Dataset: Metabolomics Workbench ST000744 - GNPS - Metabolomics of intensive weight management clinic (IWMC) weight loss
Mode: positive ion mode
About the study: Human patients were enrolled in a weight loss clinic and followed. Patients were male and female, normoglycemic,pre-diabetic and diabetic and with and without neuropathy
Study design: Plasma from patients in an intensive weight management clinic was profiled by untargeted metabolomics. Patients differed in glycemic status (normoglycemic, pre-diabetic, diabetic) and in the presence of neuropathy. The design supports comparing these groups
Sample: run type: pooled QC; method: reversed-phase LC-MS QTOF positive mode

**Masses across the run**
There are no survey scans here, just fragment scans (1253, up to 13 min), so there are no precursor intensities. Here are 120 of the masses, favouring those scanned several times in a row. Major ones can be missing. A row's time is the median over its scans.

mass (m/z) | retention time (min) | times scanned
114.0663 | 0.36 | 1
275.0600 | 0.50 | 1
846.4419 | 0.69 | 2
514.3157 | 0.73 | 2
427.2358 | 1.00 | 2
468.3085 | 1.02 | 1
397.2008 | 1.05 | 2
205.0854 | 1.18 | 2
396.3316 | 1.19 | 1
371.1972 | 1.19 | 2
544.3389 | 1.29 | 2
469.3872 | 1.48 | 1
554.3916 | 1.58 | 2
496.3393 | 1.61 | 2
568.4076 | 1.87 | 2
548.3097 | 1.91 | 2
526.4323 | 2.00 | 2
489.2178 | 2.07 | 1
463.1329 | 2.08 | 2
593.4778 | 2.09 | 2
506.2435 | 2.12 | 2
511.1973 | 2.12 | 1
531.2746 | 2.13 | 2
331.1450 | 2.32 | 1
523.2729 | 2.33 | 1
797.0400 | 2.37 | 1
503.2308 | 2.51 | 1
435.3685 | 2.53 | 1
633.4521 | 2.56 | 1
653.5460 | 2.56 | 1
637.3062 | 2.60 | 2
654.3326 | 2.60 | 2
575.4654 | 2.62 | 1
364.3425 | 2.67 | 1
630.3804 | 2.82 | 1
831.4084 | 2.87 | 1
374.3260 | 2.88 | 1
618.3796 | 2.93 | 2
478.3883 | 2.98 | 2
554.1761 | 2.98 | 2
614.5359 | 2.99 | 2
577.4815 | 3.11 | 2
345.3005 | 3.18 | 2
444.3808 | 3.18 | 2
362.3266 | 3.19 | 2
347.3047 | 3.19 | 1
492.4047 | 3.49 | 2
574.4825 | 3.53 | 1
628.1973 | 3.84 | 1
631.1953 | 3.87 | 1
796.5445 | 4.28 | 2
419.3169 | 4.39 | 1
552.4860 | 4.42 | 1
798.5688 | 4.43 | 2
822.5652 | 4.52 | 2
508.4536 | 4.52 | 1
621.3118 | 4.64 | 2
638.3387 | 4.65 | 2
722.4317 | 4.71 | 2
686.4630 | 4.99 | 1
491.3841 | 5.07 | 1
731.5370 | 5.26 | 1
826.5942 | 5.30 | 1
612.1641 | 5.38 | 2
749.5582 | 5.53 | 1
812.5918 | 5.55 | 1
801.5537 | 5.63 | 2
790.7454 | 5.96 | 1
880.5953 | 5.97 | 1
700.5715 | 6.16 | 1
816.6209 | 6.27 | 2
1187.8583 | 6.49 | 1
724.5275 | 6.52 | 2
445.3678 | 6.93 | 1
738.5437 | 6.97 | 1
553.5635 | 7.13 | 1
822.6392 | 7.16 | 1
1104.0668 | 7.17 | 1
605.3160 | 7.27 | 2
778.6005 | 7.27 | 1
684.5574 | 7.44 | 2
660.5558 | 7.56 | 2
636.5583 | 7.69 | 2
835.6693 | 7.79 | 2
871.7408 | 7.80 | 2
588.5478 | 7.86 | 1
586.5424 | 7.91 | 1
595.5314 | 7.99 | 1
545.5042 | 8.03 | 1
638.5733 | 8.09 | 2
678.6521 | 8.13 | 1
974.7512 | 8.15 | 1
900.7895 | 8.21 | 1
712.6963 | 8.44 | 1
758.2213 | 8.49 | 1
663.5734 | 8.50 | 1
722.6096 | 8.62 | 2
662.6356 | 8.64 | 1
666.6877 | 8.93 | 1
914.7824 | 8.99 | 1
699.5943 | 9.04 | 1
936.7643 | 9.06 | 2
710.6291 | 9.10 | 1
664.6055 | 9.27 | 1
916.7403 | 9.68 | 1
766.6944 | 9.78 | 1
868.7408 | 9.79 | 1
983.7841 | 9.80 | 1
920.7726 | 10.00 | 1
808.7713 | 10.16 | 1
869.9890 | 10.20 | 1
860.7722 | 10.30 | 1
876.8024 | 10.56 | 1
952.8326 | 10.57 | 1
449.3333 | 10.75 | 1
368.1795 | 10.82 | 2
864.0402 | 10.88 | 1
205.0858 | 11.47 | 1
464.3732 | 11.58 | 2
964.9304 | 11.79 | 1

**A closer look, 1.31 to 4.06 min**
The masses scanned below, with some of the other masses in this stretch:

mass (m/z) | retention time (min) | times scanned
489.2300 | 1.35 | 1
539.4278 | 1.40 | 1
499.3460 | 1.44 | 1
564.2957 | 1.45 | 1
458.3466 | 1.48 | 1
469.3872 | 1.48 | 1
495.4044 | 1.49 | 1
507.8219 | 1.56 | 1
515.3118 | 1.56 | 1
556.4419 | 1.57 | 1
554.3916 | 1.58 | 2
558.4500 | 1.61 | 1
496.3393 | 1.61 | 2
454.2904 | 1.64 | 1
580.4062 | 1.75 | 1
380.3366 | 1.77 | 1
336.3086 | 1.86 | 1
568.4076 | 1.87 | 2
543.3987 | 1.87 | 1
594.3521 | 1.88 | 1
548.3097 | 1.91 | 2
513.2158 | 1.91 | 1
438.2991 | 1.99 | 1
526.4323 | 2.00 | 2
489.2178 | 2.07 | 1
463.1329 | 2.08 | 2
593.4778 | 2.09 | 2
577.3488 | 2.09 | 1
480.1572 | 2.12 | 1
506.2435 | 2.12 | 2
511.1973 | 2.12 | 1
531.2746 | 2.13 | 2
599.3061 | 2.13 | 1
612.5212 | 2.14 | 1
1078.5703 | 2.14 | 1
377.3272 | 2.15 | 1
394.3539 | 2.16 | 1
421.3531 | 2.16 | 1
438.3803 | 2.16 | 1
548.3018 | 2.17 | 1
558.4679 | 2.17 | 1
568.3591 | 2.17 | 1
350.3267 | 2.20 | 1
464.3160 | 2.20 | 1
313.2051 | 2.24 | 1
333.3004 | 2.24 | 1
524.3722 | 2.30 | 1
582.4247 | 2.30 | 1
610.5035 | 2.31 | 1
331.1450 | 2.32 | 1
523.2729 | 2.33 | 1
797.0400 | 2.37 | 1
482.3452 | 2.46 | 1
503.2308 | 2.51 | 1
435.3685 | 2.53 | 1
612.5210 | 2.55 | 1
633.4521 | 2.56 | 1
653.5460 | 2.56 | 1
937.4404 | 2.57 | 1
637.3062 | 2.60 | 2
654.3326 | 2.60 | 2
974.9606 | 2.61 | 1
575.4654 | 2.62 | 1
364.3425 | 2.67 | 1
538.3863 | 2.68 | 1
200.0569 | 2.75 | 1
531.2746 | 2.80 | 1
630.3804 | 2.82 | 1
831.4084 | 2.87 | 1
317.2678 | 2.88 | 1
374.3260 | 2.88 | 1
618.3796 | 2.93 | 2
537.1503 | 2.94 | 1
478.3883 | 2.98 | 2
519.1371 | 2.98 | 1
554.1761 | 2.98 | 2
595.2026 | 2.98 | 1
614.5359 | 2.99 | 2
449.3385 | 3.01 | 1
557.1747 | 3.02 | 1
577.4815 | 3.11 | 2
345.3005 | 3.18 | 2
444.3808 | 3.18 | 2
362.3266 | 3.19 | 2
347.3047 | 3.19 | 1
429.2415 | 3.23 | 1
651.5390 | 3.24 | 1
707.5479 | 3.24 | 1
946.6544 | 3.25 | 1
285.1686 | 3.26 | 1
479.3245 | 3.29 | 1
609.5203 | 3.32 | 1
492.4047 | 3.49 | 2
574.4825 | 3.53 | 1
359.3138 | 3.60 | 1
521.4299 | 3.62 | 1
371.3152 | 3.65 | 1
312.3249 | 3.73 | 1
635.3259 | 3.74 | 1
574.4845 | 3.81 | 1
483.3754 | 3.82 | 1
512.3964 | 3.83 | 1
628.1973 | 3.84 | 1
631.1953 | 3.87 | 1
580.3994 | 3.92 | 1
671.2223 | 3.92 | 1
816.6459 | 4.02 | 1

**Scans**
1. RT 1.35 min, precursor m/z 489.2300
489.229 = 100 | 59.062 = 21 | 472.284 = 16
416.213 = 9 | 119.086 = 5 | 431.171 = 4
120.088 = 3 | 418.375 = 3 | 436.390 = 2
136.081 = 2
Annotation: Fragments with one fitting formula: 119.086 C9H11+. No formula scored well. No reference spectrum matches.

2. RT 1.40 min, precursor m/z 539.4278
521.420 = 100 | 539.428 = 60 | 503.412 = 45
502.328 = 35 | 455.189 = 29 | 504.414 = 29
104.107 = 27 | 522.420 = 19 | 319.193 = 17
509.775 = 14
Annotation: Best ion formula, uncertain: C32H59O6+.

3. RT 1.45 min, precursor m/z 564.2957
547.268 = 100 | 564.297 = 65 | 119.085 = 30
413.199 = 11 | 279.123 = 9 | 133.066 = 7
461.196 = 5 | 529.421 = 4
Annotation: Best ion formula, uncertain: C33H42NO7+. (p = 0.57).
Peak assignments: 119.085 = C9H11+; 279.123 = C15H19O5+; 413.199 = C27H27NO3+•; 461.196 = C28H29O6+; 547.268 = C33H39O7+ (loss of NH3); 564.297 = C33H42NO7+ precursor

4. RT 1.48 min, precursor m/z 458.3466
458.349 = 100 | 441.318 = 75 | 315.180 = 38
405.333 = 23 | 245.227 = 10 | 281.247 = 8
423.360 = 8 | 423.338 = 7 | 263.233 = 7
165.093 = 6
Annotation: Ion C25H48NO6+, likely [M+NH4]+ of C25H44O6; structure open. This scan alone may not settle the call. (p = 0.78).
Peak assignments: 245.227 = C18H29+; 281.247 = C18H33O2+; 315.180 = C16H27O6+; 441.318 = C25H45O6+ (loss of NH3); 458.349 = C25H48NO6+ precursor
Chance of each structure for C25H44O6 [M+NH4]+: CCCCCCC(C)(C)c1ccc(OCCOCCOCCOCCOCCO)cc1, p=0.36; CCCCCCCCCc1ccc(OCCOCCOCCOCCOCCO)cc1, p=0.04; CCC(C)CCC(CC)c1ccc(OCCOCCOCCOCCOCCO)cc1, p=0.03; CCCCCC(C)(CC)c1ccc(OCCOCCOCCOCCOCCO)cc1, p=0.03; something else, p=0.54

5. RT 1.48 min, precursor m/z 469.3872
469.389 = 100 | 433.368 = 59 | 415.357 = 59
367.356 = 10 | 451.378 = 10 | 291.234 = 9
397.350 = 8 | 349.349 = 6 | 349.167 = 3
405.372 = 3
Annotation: Ion C28H53O5+, likely [M+H]+ of C28H52O5; structure open. (p = 0.86).
Peak assignments: 367.356 = C24H47O2+; 405.372 = C27H49O2+ (loss of CH2O2 + H2O); 415.357 = C28H47O2+ (loss of 3 H2O); 433.368 = C28H49O3+ (loss of 2 H2O); 451.378 = C28H51O4+ (loss of H2O); 469.389 = C28H53O5+ precursor

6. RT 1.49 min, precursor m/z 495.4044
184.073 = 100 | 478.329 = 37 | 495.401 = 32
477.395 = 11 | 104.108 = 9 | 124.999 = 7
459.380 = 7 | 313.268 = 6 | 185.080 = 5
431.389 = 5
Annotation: Precursor loses H2O to 477.395. Fragments with one fitting formula: 104.108 C5H14NO+. No formula scored well. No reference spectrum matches.

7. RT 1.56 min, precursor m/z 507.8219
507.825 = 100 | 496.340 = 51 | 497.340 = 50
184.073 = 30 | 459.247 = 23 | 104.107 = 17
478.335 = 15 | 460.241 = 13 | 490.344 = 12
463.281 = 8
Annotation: Fragments with one fitting formula: 104.107 C5H14NO+. Often a marker: 104.107 (choline); isomers are possible. No formula scored well. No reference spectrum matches.

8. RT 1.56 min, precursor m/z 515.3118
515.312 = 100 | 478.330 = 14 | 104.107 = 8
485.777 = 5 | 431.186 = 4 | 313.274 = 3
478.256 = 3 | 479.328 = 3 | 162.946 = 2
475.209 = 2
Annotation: Fragments with one fitting formula: 104.107 C5H14NO+. Often a marker: 104.107 (choline); isomers are possible. No formula scored well. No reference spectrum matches.

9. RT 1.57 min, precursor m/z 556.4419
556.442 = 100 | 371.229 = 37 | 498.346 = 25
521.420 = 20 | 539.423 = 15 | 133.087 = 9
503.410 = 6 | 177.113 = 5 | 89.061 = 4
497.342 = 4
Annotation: [M+NH4]+ of C28H58O9; a weak lead is Octaethylene glycol monododecyl ether, CCCCCCCCCCCCOCCOCCOCCOCCOCCOCCOCCOCCO or something close to it.

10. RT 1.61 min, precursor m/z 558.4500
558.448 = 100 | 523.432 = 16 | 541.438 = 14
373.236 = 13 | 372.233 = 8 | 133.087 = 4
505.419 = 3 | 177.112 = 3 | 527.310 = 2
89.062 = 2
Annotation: Ion formula C28H62NO9+; adduct and structure open. The selected precursor is its M+2 isotope peak.

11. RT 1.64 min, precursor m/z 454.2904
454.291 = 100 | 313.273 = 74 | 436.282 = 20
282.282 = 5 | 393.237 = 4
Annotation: [M+H]+ of LPE 16:0, C21H44NO7P; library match, given at the level the spectrum supports. Branching and the place of the chain on the backbone are not determined. Belongs to lysophosphatidylethanolamine.
Peak assignments: 313.273 = C19H37O3+; 436.282 = C21H43NO6P+ (loss of H2O); 454.291 = C21H45NO7P+ precursor

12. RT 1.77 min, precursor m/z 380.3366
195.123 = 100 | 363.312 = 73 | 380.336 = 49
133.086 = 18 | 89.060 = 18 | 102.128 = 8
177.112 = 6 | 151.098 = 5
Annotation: Likely 3,6,9,12-Tetraoxatetracosan-1-ol, CCCCCCCCCCCCOCCOCCOCCOCCO or a close isomer (C20H42O5, [M+NH4]+). (p = 0.79). Likely class: Organooxygen compounds.
Peak assignments: 195.123 = C8H19O5+; 363.312 = C20H43O5+ (loss of NH3); 380.336 = C20H46NO5+ precursor

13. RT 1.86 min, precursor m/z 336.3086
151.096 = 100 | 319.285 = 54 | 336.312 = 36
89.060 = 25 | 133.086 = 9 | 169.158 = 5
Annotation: [M+NH4]+ of C18H38O4; a weak lead is Triethylene Glycol Monododecyl Ether, CCCCCCCCCCCCOCCOCCOCCO or something close to it. (p = 0.70). Likely class: Organooxygen compounds.
Peak assignments: 151.096 = C6H15O4+; 169.158 = C11H21O+; 319.285 = C18H39O4+ (loss of NH3); 336.312 = C18H42NO4+ precursor

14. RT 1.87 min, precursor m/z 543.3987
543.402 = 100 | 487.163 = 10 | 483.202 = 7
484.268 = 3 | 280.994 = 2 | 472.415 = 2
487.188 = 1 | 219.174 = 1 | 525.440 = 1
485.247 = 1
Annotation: Best ion formula, uncertain: C32H56NaO5+. Another ion of the same compound would help confirm this.

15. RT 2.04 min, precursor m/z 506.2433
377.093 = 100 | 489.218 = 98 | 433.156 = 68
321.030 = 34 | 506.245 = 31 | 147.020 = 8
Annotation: Ion C23H42NO7P2+, likely [M+NH4]+ of C23H38O7P2; structure open. (p = 0.81).
Peak assignments: 147.020 = C5H8O3P+; 321.030 = C11H15O7P2+; 377.093 = C15H23O7P2+; 433.156 = C19H31O7P2+ (loss of C4H11N); 489.218 = C23H39O7P2+ (loss of NH3); 506.245 = C23H42NO7P2+ precursor
Chance of each structure for C23H38O7P2 [M+NH4]+: CC(C)(C)c1cc(C(C)(C)C)c(OP2OCC3(CO2)COP(=O)(O)OC3)c(C(C)(C)C)c1 (in silico), p=0.18; something else, p=0.82

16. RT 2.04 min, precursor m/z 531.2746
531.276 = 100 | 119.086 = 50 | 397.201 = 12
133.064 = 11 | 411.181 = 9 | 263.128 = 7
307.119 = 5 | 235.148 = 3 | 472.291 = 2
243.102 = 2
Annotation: Best ion formula, uncertain: C33H39O6+. Another ion of the same compound would help confirm this. (p = 0.63).
Peak assignments: 119.086 = C9H11+; 133.064 = C9H9O+; 235.148 = C18H19+; 243.102 = C15H15O3+; 263.128 = C15H19O4+; 307.119 = C16H19O6+; 397.201 = C24H29O5+; 411.181 = C24H27O6+; 531.276 = C33H39O6+ precursor

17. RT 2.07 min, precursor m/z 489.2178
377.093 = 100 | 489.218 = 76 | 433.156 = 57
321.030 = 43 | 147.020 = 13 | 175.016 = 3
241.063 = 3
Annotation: Elutes with scan 15, and together they fit one molecule, C23H38O7P2, as [M+NH4]+ there and [M+H]+ here. The ion is then C23H39O7P2+.
Peak assignments: 147.020 = C5H8O3P+; 321.030 = C11H15O7P2+; 377.093 = C15H23O7P2+; 433.156 = C19H31O7P2+ (loss of C4H8); 489.218 = C23H39O7P2+ precursor

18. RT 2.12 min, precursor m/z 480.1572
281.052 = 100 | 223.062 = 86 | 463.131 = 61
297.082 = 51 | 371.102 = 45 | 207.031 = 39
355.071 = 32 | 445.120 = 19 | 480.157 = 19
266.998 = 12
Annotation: Precursor loses NH3 to 463.131, H2O + NH3 to 445.120. No formula scored well. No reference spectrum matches.

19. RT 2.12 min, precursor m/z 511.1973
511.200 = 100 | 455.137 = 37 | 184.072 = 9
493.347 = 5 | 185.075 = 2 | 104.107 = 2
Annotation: Comes out with scan 15, and the two masses fit one molecule, C23H38O7P2, as [M+NH4]+ there and [M+Na]+ here. So this ion is probably C23H38NaO7P2+.
Peak assignments: 455.137 = C19H30NaO7P2+ (loss of C4H8); 511.200 = C23H38NaO7P2+ precursor

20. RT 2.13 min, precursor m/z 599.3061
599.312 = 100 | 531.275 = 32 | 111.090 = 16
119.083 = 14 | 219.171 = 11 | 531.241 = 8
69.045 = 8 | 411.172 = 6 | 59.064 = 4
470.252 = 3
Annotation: Precursor loses C5H8 to 531.241. Fragments with one fitting formula: 69.045 C3H5N2+. No formula scored well. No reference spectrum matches.

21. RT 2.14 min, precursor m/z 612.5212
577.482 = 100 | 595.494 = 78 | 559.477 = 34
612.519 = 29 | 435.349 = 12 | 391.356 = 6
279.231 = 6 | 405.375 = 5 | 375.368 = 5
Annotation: Ion formula C36H70NO6+; adduct and structure open. (p = 0.95).
Peak assignments: 279.231 = C18H31O2+; 391.356 = C26H47O2+; 577.482 = C36H65O5+ (loss of H2O + NH3); 595.494 = C36H67O6+ (loss of NH3); 612.519 = C36H70NO6+ precursor

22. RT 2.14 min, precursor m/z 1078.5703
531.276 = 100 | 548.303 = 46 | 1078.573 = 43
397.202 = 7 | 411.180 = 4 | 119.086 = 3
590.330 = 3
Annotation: Best ion formula, uncertain: C66H80NO12+. Another ion of the same compound would help confirm this. Much of the strong signal is not assigned to this ion.

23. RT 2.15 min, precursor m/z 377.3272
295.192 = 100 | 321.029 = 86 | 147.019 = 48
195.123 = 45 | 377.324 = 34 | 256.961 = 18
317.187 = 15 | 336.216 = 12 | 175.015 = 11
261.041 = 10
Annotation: Best ion formula, uncertain: C21H45O5+.

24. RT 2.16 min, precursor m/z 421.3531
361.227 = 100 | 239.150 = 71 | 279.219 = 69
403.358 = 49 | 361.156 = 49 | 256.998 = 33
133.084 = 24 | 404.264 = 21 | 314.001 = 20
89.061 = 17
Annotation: Best ion formula, uncertain: C23H49O6+. This scan alone may not settle the call.

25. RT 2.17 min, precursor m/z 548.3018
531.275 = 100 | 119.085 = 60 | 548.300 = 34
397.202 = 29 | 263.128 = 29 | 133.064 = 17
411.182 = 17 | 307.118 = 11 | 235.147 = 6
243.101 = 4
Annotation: Ion C33H42NO6+, likely [M+NH4]+ of C33H38O6; structure open. (p = 0.90).
Peak assignments: 119.085 = C9H11+; 133.064 = C9H9O+; 235.147 = C18H19+; 263.128 = C15H19O4+; 307.118 = C16H19O6+; 397.202 = C24H29O5+; 411.182 = C24H27O6+; 531.275 = C33H39O6+ (loss of NH3); 548.300 = C33H42NO6+ precursor

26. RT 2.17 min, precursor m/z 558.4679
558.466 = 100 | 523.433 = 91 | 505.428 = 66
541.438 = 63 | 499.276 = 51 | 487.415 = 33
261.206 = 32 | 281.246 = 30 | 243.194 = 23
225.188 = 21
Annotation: Precursor loses NH3 to 541.438. No formula scored well. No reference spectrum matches.

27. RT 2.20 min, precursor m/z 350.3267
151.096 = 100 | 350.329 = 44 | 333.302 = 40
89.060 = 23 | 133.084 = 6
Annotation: [M+NH4]+ of C19H40O4; a weak lead is 2-[2-(2-tridecoxyethoxy)ethoxy]ethanol, CCCCCCCCCCCCCOCCOCCOCCO or something close to it. (p = 0.51). Likely class: Organooxygen compounds.
Peak assignments: 151.096 = C6H15O4+; 350.329 = C19H44NO4+ precursor

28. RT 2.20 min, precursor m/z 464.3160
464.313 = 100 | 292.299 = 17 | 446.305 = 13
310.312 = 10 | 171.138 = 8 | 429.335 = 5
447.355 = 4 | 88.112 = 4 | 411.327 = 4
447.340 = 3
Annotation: Probably LPE O-18:2, C23H46NO6P, as [M+H]+.

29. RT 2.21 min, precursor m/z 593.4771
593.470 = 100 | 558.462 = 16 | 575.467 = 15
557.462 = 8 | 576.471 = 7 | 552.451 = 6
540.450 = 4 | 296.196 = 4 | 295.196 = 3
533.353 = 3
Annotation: Precursor loses H2O to 575.467. No formula scored well. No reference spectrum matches.

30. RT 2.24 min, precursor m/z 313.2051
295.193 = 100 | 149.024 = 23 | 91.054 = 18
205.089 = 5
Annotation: Precursor loses H2O to 295.193. Fragments with one fitting formula: 91.054 C7H7+. Often a marker: 91.054 (benzyl or tropylium); isomers are possible. No formula scored well. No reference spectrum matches.

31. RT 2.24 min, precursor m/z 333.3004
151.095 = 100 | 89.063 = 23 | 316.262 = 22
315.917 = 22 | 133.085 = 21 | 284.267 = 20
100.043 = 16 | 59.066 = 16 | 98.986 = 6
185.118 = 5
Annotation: Comes out with scan 27, and together they fit one molecule, C19H40O4, as [M+NH4]+ there and [M+H]+ here. The ion is then C19H41O4+.

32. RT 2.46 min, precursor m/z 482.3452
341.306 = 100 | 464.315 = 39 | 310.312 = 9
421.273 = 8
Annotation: Tentative formulas, best first: C27H48NO6+ 0.20. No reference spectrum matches.

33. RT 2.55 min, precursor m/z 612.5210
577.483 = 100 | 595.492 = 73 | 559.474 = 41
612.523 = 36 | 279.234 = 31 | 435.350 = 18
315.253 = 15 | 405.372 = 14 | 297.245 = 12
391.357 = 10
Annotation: Ion C36H70NO6+, likely [M+NH4]+ of C36H66O6; structure open. (p = 0.86).
Peak assignments: 297.245 = C21H31N+•; 315.253 = C18H35O4+; 391.357 = C26H47O2+; 405.372 = C27H49O2+; 559.474 = C36H63O4+ (loss of 2 H2O + NH3); 577.483 = C36H65O5+ (loss of H2O + NH3); 595.492 = C36H67O6+ (loss of NH3); 612.523 = C36H70NO6+ precursor

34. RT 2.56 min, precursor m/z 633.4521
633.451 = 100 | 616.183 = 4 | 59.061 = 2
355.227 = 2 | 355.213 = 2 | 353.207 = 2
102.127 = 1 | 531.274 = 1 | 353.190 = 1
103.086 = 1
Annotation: Appears at about the same time as scan 33, and together they fit one molecule, C36H66O6, as [M+NH4]+ there and [M+K]+ here. The ion is then C36H66KO6+.

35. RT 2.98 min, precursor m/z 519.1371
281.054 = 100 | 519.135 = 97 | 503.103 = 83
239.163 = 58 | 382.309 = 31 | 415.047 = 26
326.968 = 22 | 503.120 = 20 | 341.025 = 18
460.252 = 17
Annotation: Likely siloxane background ion. This scan alone may not settle the call. (p = 0.91)

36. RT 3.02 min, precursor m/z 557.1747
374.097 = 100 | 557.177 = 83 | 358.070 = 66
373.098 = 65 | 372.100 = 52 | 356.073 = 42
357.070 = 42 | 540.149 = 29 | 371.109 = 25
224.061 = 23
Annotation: Precursor loses NH3 to 540.149. Tentative formulas, best first: C31H29N2O6S+ 0.09. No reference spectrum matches.

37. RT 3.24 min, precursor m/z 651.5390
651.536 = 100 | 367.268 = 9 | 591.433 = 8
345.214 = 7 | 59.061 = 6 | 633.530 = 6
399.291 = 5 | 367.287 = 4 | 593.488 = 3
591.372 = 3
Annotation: Precursor loses H2O to 633.530. Fragments with one fitting formula: 59.061 C2H7N2+. No formula scored well. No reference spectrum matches.

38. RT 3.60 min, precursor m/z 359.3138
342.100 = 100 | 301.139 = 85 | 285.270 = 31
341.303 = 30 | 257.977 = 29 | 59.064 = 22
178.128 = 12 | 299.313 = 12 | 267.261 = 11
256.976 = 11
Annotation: Ion formula C21H43O4+; adduct and structure open.

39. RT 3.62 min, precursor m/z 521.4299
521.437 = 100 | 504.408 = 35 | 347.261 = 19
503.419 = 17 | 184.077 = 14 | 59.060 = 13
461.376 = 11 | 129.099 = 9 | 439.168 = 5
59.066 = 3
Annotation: Precursor loses H2O to 503.419. Fragments with one fitting formula: 59.060 C2H7N2+. No formula scored well. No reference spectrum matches.

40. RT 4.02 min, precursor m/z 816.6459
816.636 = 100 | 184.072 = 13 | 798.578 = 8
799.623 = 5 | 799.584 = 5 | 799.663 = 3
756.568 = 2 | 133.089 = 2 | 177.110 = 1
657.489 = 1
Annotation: PC 38:1, C46H90NO8P, [M+H]+; phosphatidylcholine by its class-specific fragments. Sum composition; the individual chains are not resolved.
Peak assignments: 184.072 = C5H15NO4P+; 756.568 = C43H81O8P+•; 799.623 = C46H88O8P+ (loss of NH3)

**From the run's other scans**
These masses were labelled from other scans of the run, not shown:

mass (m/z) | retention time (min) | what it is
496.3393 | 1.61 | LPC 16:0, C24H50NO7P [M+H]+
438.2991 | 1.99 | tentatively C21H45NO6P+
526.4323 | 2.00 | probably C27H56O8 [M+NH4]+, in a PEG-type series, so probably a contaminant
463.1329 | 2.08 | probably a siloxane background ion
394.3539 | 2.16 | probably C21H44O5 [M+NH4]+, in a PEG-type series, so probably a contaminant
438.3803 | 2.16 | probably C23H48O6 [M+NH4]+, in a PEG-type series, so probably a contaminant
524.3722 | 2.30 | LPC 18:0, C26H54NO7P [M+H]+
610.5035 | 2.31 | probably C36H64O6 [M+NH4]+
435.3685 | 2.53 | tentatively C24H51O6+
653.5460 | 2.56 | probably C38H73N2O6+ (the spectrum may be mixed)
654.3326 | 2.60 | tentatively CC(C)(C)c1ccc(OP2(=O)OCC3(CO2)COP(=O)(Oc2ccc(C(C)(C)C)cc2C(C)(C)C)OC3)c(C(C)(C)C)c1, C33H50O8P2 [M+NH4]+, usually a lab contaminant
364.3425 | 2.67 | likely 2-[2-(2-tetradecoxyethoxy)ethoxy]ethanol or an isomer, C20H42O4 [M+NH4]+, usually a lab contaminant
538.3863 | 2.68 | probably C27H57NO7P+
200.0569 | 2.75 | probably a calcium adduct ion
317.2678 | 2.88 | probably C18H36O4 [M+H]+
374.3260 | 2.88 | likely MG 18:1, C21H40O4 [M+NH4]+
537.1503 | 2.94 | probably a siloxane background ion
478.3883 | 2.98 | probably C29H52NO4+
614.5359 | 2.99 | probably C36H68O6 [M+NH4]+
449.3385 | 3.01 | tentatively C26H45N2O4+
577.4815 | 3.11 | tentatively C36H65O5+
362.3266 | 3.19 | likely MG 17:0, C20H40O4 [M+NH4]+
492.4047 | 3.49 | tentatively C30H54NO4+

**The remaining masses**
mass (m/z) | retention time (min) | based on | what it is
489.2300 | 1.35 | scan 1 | unlabelled
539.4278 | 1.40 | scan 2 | tentatively C32H59O6+
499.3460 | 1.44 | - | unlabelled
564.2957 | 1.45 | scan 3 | tentatively C33H42NO7+
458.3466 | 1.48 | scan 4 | probably C25H44O6 [M+NH4]+
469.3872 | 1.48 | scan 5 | probably C28H52O5 [M+H]+
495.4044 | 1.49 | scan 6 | unlabelled
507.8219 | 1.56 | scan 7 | unlabelled
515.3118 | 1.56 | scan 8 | unlabelled
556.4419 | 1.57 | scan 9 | tentatively Octaethylene glycol monododecyl ether or an isomer, C28H58O9 [M+NH4]+, usually a lab contaminant
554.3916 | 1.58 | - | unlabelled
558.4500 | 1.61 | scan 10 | perhaps an isotope peak of C28H62NO9+
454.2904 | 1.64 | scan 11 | putatively LPE 16:0, C21H44NO7P [M+H]+
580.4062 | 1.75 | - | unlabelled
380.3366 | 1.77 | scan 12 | likely 3,6,9,12-Tetraoxatetracosan-1-ol or an isomer, C20H42O5 [M+NH4]+, usually a lab contaminant
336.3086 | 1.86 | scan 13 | tentatively Triethylene Glycol Monododecyl Ether or an isomer, C18H38O4 [M+NH4]+, usually a lab contaminant
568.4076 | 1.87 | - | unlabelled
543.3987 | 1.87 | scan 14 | tentatively C32H56NaO5+
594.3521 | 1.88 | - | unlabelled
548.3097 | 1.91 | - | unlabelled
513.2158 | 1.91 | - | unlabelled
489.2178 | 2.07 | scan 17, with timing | probably [M+H]+ of the molecule that gives 506.2435 (C23H38O7P2)
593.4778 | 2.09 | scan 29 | unlabelled
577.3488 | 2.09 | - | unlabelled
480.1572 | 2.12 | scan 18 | unlabelled
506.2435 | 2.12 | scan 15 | probably C23H38O7P2 [M+NH4]+
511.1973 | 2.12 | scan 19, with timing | probably [M+Na]+ of the molecule that gives 506.2435 (C23H38O7P2)
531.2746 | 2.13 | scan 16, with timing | probably [M+H]+ of the molecule that gives 548.3018 (C33H38O6)
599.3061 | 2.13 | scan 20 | unlabelled
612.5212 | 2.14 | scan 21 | C36H70NO6+
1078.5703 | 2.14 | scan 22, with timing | probably [2M+NH4]+ of the molecule that gives 548.3018 (C33H38O6)
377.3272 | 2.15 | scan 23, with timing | probably [M+H]+ of the molecule that gives 394.3539 (C21H44O5), in a PEG-type series, so probably a contaminant
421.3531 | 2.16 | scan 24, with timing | probably [M+H]+ of the molecule that gives 438.3803 (C23H48O6), in a PEG-type series, so probably a contaminant
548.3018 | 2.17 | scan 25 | probably C33H38O6 [M+NH4]+
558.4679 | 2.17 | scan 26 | unlabelled
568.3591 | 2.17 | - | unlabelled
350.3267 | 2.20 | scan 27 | tentatively 2-[2-(2-tridecoxyethoxy)ethoxy]ethanol or an isomer, C19H40O4 [M+NH4]+, usually a lab contaminant
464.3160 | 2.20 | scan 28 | likely LPE O-18:2, C23H46NO6P [M+H]+
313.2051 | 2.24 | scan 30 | unlabelled
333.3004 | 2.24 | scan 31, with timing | probably [M+H]+ of the molecule that gives 350.3267 (tentatively 2-[2-(2-tridecoxyethoxy)ethoxy]ethanol or an isomer), usually a lab contaminant
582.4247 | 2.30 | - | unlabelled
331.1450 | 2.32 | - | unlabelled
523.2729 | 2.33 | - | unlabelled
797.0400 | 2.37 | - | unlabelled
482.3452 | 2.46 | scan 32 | unlabelled
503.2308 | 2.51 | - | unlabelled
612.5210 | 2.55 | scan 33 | probably C36H66O6 [M+NH4]+
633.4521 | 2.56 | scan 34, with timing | probably [M+K]+ of the molecule that gives 612.5210 (C36H66O6)
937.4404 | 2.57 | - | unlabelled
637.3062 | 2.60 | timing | probably [M+H]+ of the molecule that gives 654.3326 (C33H50O8P2), usually a lab contaminant
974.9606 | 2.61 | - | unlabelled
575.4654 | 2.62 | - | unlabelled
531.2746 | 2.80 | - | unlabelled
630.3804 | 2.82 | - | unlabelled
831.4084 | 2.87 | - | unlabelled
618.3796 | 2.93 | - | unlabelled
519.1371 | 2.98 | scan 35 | probably a siloxane background ion
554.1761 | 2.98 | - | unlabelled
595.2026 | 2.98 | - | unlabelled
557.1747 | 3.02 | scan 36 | unlabelled
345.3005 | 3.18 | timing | probably [M+H]+ of the molecule that gives 362.3266 (likely MG 17:0)
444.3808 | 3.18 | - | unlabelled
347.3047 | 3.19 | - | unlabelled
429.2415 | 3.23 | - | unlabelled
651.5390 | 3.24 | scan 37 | unlabelled
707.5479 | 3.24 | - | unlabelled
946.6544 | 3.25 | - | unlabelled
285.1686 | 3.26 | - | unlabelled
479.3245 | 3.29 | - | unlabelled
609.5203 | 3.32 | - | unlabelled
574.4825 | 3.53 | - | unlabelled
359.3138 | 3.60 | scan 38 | probably C21H43O4+
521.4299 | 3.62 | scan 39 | unlabelled
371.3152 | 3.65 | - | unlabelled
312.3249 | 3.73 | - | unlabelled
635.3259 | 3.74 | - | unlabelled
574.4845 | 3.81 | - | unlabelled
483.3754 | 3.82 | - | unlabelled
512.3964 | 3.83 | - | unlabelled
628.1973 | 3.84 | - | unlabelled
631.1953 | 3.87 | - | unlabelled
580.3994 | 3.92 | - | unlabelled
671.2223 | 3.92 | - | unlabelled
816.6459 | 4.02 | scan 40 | PC 38:1, C46H90NO8P [M+H]+

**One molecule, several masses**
- At 2.12 min, 3 masses probably come from one molecule, C23H38O7P2: 506.2435 [M+NH4]+, 489.2178 [M+H]+ and 511.1973 [M+Na]+.
- At 2.16 min, 2 masses probably come from one molecule, C21H44O5, in a PEG-type series, so probably a contaminant: 394.3539 [M+NH4]+ and 377.3272 [M+H]+.
- At 2.16 min, 2 masses probably come from one molecule, C23H48O6, in a PEG-type series, so probably a contaminant: 438.3803 [M+NH4]+ and 421.3531 [M+H]+.
- At 2.17 min, 3 masses probably come from one molecule, C33H38O6: 548.3018 [M+NH4]+, 531.2746 [M+H]+ and 1078.5703 [2M+NH4]+.
- At 2.20 min, 2 masses probably come from one molecule, tentatively 2-[2-(2-tridecoxyethoxy)ethoxy]ethanol or an isomer (C19H40O4), usually a lab contaminant: 350.3267 [M+NH4]+ and 333.3004 [M+H]+.
- At 2.55 min, 2 masses probably come from one molecule, C36H66O6: 612.5210 [M+NH4]+ and 633.4521 [M+K]+.
- At 2.60 min, 2 masses probably come from one molecule, tentatively CC(C)(C)c1ccc(OP2(=O)OCC3(CO2)COP(=O)(Oc2ccc(C(C)(C)C)cc2C(C)(C)C)OC3)c(C(C)(C)C)c1 (C33H50O8P2), usually a lab contaminant: 654.3326 [M+NH4]+ and 637.3062 [M+H]+.
- At 3.19 min, 2 masses probably come from one molecule, likely MG 17:0 (C20H40O4): 362.3266 [M+NH4]+ and 345.3005 [M+H]+.